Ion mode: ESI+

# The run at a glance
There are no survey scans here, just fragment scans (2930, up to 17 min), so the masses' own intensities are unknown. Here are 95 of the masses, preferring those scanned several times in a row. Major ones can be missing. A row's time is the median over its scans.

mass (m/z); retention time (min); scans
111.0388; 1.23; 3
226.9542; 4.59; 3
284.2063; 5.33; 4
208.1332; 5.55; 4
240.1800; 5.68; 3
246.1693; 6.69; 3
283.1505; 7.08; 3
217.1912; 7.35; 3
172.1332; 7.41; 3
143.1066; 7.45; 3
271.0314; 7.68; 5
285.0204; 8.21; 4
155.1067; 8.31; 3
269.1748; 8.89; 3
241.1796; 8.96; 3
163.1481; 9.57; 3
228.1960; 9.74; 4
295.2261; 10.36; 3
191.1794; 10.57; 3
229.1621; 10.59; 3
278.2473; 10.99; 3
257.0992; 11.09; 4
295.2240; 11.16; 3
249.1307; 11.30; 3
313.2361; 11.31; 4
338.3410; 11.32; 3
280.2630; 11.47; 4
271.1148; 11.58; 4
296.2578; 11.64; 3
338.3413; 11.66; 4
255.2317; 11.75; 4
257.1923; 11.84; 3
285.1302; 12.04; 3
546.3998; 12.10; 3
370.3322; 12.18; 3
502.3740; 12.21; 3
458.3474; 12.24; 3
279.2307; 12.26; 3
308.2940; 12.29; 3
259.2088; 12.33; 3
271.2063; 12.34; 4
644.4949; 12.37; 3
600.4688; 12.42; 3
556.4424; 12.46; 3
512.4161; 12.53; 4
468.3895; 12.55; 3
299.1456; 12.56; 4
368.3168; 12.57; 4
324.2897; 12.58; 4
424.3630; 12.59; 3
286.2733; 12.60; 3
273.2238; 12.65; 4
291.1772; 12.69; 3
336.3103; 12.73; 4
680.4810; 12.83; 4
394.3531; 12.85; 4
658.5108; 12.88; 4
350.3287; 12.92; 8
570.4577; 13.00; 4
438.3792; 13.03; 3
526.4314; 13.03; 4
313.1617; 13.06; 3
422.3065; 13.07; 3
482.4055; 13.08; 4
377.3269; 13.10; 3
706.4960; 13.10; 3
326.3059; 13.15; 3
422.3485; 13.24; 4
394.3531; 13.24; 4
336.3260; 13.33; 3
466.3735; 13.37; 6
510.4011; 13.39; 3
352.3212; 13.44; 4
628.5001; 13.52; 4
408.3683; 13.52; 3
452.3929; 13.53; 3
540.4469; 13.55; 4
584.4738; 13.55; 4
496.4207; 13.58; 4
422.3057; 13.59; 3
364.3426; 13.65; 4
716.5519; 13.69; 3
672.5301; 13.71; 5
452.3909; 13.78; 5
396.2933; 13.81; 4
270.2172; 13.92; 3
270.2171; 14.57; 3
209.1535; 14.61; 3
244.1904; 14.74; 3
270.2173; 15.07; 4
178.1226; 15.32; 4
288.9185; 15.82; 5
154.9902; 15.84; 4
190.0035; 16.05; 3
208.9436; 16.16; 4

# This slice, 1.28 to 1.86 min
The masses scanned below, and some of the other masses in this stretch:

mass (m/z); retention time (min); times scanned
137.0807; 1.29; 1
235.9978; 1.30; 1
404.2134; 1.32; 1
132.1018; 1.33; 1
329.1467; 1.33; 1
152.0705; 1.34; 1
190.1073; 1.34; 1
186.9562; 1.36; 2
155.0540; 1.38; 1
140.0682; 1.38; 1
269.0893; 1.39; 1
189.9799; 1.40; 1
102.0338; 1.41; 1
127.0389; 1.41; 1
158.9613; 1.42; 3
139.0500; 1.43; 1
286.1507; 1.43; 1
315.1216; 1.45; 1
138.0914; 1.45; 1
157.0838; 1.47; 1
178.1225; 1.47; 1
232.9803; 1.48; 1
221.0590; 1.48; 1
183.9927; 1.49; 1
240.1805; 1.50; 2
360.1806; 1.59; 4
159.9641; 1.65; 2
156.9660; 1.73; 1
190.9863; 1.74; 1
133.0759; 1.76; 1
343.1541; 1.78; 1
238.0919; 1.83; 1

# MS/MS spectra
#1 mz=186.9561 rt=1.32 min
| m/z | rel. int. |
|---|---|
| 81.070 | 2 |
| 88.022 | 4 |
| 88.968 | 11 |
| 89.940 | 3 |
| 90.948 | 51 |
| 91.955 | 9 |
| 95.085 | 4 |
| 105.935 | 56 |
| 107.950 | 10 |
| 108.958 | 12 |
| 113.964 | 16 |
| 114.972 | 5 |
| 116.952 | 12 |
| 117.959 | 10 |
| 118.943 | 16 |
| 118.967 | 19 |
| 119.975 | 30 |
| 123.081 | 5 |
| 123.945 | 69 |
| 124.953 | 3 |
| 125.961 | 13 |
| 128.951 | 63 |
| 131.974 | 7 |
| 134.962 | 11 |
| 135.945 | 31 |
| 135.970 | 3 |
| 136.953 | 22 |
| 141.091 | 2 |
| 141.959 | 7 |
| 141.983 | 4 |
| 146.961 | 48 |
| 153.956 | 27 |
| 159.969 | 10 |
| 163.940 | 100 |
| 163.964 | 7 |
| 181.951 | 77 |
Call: Likely inorganic or metal-containing ion.

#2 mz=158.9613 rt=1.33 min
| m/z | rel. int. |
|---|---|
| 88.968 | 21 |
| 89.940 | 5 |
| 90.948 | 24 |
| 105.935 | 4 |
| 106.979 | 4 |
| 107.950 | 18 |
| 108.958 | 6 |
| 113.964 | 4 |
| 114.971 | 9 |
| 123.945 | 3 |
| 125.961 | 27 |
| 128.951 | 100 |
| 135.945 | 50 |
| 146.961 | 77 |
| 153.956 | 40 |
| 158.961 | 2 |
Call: Likely salt cluster ion.

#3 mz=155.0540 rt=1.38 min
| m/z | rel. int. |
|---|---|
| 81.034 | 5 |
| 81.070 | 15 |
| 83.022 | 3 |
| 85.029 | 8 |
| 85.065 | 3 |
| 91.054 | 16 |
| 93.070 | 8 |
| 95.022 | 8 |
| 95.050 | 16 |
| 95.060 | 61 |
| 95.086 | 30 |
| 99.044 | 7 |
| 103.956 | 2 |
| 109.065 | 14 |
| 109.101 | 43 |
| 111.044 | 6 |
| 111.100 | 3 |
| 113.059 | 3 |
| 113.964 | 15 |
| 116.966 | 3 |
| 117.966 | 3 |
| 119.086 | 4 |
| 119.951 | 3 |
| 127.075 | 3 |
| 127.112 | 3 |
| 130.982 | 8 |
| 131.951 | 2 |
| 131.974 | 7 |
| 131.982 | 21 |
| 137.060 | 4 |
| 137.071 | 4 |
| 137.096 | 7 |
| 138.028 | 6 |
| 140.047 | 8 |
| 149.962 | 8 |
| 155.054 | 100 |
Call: Ion formula probably C3H8N4NaO2+. This spectrum alone may not be enough to confirm it. Much of the strong signal is not assigned to this ion.

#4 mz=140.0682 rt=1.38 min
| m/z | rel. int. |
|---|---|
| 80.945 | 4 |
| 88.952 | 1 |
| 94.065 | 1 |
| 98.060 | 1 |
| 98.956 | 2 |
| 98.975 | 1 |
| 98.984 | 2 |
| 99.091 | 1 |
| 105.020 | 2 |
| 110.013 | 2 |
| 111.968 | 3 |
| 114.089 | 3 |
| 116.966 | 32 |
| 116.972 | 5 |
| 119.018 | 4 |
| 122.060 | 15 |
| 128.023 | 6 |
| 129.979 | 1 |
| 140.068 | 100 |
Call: Likely inorganic or metal-containing ion.

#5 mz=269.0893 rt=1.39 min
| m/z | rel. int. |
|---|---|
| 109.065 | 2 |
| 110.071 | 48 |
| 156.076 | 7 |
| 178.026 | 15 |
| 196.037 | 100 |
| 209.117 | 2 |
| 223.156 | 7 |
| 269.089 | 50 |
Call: Ion formula probably C13H14N2NaO3+.
Structure candidates for C13H14N2O3 [M+Na]+, most likely first: N-(2,3-dihydroxypropyl)quinoline-8-carboxamide, O=C(NCC(O)CO)c1cccc2cccnc12 (0.13) | other (0.87)
Peaks: 196.037: C10H7NNaO2+ (loss of C3H7NO) | 269.089: C13H14N2NaO3+ precursor

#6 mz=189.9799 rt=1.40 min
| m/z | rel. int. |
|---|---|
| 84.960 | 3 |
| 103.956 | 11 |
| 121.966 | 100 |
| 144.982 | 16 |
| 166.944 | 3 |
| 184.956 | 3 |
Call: Likely inorganic or metal-containing ion.

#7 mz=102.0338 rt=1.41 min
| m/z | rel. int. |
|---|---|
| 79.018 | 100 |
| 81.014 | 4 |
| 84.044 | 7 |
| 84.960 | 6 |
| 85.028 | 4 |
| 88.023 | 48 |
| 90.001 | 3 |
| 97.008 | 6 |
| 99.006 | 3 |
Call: No confident formula. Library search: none.

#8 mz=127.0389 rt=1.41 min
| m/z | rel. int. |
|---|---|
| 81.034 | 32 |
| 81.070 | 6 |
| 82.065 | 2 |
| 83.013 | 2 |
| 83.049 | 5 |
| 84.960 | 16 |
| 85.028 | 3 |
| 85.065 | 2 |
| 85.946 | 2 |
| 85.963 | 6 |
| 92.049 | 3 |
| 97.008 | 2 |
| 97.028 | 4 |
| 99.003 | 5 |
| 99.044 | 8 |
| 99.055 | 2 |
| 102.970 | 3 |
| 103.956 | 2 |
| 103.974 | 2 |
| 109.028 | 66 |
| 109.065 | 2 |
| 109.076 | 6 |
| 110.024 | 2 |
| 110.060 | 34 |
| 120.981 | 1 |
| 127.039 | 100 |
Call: Ion formula C6H7O3+; adduct and structure open. This scan alone may not settle the call.
Peaks: 81.034: C5H5O+ (loss of CH2O2) | 83.049: C5H7O+ (loss of CO2) | 85.028: C4H5O2+ (loss of C2H2O) | 97.028: C5H5O2+ (loss of CH2O) | 99.044: C5H7O2+ (loss of CO) | 109.028: C6H5O2+ (loss of H2O) | 127.039: C6H7O3+ precursor

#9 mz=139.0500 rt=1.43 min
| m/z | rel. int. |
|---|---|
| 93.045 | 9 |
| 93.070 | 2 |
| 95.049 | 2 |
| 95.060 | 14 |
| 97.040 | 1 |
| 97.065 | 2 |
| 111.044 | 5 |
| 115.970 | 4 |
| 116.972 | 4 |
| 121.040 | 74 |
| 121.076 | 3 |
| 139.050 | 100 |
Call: Ion formula C6H7N2O2+; adduct and structure open.
Peaks: 93.045: C5H5N2+ (loss of CH2O2) | 95.060: C5H7N2+ (loss of CO2) | 121.040: C6H5N2O+ (loss of H2O) | 139.050: C6H7N2O2+ precursor

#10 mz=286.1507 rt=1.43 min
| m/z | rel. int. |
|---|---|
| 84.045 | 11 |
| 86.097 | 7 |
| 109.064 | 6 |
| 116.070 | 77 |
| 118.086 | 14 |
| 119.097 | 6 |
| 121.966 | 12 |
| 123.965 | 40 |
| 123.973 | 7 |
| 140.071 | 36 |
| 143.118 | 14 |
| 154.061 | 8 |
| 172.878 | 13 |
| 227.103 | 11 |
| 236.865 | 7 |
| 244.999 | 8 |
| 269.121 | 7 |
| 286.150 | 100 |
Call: Ion formula probably C11H20N5O4+.
Structure candidates for C11H19N5O4 [M+H]+, most likely first: NC(N)=NCCCC(NC(=O)C1CCC(=O)N1)C(=O)O (0.16) | other (0.84)
Peaks: 84.045: C4H6NO+ | 86.097: C5H12N+ | 109.064: C7H9O+ | 116.070: C5H10NO2+ | 118.086: C5H12NO2+ | 140.071: C7H10NO2+ | 143.118: C7H15N2O+ | 154.061: C6H8N3O2+ | 227.103: C10H15N2O4+ (loss of CH5N3) | 286.150: C11H20N5O4+ precursor

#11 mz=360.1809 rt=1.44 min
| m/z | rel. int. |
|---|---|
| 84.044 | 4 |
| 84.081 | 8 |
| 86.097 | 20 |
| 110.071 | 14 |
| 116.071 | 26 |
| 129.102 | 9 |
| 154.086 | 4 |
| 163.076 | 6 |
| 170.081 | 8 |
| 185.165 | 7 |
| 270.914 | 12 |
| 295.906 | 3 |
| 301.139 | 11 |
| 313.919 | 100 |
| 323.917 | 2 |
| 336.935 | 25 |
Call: Ion formula C20H26NO5+; adduct and structure open. This scan alone may not settle the call. Much of the strong signal is not assigned to this ion.

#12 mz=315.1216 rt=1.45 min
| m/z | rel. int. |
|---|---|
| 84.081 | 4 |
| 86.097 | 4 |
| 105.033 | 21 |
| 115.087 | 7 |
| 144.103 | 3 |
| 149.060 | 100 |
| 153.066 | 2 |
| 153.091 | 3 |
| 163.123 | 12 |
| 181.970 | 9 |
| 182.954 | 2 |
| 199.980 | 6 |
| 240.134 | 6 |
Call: Likely Diethylene glycol dibenzoate, O=C(OCCOCCOC(=O)c1ccccc1)c1ccccc1 (C18H18O5, [M+H]+).
Structure candidates for C18H18O5 [M+H]+, most likely first: Diethylene glycol dibenzoate, O=C(OCCOCCOC(=O)c1ccccc1)c1ccccc1 (0.83) | other (0.17)
Peaks: 105.033: C7H5O+ benzoyl | 149.060: C9H9O2+

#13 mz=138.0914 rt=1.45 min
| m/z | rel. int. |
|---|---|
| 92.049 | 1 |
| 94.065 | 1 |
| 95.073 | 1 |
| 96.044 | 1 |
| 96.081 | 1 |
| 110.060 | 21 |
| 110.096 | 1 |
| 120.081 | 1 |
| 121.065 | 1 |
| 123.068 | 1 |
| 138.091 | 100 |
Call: C8H12NO+; most likely C8H11NO as [M+H]+. No structure assigned.
Peaks: 92.049: C6H6N+ (loss of C2H6O) | 94.065: C6H8N+ (loss of C2H4O) | 96.044: C5H6NO+ (loss of C3H6) | 110.060: C6H8NO+ (loss of C2H4) | 110.096: C7H12N+ (loss of CO) | 138.091: C8H12NO+ precursor

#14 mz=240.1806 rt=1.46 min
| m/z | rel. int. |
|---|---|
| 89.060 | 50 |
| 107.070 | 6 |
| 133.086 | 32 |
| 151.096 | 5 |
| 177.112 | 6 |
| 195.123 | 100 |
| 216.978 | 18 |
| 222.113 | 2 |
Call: Likely 3,6,9,12-Tetraoxatetradecan-1-ol, CCOCCOCCOCCOCCO (C10H22O5, [M+NH4]+). Likely class: Organooxygen compounds.
Structure candidates for C10H22O5 [M+NH4]+, most likely first: 3,6,9,12-Tetraoxatetradecan-1-ol, CCOCCOCCOCCOCCO (0.72) | other (0.28)
Peaks: 89.060: C4H9O2+ | 107.070: C4H11O3+ | 151.096: C6H15O4+ (loss of C4H11NO) | 177.112: C8H17O4+ | 195.123: C8H19O5+ (loss of C2H7N)

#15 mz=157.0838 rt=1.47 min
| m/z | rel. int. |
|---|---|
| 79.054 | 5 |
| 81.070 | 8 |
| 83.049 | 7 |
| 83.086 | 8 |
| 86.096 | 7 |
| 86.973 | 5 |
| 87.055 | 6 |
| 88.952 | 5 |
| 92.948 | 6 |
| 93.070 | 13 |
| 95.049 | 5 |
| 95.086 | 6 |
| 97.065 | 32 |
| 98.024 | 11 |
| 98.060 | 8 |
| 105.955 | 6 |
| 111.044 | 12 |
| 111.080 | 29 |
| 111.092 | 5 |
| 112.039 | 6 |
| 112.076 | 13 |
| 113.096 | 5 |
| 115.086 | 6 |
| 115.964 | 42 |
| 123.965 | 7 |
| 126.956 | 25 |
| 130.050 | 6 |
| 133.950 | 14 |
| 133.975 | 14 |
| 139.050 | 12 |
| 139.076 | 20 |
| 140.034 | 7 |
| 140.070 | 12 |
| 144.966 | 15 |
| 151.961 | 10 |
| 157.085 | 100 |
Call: By mass alone: 115.086 C5H11N2O+, 112.039 C5H6NO2+, 111.092 C6H11N2+, 111.044 C6H7O2+, 98.024 C4H4NO2+, 87.055 C3H7N2O+, 83.049 C5H7O+. No confident formula. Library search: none.

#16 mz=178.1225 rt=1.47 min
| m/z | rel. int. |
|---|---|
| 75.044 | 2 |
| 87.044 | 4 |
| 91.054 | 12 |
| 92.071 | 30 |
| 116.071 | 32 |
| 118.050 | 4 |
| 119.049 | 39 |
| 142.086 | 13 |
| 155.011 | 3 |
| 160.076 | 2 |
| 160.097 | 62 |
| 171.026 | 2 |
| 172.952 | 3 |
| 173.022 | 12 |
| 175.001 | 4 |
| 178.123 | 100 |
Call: Ion formula probably C11H16NO+.

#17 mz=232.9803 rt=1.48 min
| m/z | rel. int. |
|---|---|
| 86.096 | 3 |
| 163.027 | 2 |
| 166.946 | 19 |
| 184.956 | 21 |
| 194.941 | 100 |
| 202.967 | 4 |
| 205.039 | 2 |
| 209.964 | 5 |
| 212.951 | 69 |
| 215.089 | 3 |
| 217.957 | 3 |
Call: Likely inorganic or metal-containing ion.

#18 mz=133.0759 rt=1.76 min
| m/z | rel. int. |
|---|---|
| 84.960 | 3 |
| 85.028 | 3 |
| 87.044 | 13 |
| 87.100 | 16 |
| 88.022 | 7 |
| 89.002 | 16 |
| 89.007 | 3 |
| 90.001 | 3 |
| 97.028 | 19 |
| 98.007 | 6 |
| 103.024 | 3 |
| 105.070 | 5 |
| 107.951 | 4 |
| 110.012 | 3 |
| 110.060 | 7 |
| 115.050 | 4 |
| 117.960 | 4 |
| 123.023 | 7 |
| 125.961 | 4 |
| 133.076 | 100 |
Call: By mass alone: 105.070 C8H9+. No confident formula. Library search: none.

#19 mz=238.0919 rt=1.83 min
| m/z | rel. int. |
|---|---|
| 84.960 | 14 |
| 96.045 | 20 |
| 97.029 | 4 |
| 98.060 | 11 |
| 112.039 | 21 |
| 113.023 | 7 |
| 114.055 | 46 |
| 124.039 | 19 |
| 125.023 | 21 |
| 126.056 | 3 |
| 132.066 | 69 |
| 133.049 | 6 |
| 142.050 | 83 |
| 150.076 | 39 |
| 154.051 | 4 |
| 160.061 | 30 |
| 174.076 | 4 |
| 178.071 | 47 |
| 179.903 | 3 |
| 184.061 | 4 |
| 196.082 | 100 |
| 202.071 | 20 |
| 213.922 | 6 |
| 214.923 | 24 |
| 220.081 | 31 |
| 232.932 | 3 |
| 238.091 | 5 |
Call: C8H16NO7+; most likely C8H15NO7 as [M+H]+. No structure assigned. Likely class: Carboxylic acids and derivatives.
Structure candidates for C8H15NO7 [M+H]+, most likely first: N-acetyl-glucosaminic acid, CC(=O)NC(C(=O)O)C(O)C(O)C(O)CO (0.27) | CC(=O)OC(C(N)C(=O)O)C(O)C(O)CO (in silico) (0.04) | CC(=O)OC(C(O)CO)C(O)C(N)C(=O)O (in silico) (0.04) | other (0.65)
Peaks: 96.045: C5H6NO+ | 98.060: C5H8NO+ | 112.039: C5H6NO2+ | 113.023: C5H5O3+ | 114.055: C5H8NO2+ | 124.039: C6H6NO2+ | 125.023: C6H5O3+ | 132.066: C5H10NO3+ | 133.049: C5H9O4+ | 142.050: C6H8NO3+ | 150.076: C5H12NO4+ (loss of C3H4O3) | 160.061: C6H10NO4+ (loss of C2H6O3) | 178.071: C6H12NO5+ (loss of C2H4O2) | 184.061: C8H10NO4+ (loss of 3 H2O) | 196.082: C6H14NO6+ (loss of C2H2O) | 202.071: C8H12NO5+ (loss of 2 H2O) | 220.081: C8H14NO6+ (loss of H2O) | 238.091: C8H16NO7+ precursor

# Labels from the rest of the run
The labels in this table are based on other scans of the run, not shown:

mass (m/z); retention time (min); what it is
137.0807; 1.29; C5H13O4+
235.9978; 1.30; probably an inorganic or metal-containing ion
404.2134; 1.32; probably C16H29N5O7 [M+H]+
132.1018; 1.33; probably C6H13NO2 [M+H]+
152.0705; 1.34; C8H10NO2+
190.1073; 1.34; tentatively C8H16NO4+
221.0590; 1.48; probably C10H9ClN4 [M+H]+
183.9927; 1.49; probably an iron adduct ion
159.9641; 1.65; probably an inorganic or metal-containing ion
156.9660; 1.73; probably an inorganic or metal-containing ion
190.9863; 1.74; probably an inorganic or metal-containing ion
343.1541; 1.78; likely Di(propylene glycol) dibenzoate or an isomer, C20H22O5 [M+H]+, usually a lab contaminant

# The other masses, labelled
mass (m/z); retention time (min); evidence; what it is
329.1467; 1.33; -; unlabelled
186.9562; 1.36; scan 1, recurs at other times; probably an inorganic or metal-containing ion (perhaps background, or a peak's tail)
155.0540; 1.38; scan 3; tentatively C3H8N4NaO2+ (the spectrum may be mixed)
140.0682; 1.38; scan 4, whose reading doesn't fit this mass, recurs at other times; unlabelled (perhaps background, or a peak's tail)
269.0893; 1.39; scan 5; tentatively C13H14N2NaO3+
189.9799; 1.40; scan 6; probably an inorganic or metal-containing ion
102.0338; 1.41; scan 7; unlabelled
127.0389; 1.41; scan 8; probably C6H7O3+
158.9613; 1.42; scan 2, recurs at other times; probably a salt cluster ion (perhaps background, or a peak's tail)
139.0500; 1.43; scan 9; C6H7N2O2+
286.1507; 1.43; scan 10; tentatively C11H20N5O4+
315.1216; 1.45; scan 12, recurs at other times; likely Diethylene glycol dibenzoate, C18H18O5 [M+H]+, usually a lab contaminant (perhaps background, or a peak's tail)
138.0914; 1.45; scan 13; probably C8H11NO [M+H]+
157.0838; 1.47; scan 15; unlabelled
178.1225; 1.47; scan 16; tentatively C11H16NO+
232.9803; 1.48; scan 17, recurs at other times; probably an inorganic or metal-containing ion (perhaps background, or a peak's tail)
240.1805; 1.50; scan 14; likely 3,6,9,12-Tetraoxatetradecan-1-ol, C10H22O5 [M+NH4]+, usually a lab contaminant
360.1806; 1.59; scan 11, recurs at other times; probably C20H26NO5+ (the spectrum may be mixed) (perhaps background, or a peak's tail)
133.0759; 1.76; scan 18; unlabelled
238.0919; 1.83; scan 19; probably C8H15NO7 [M+H]+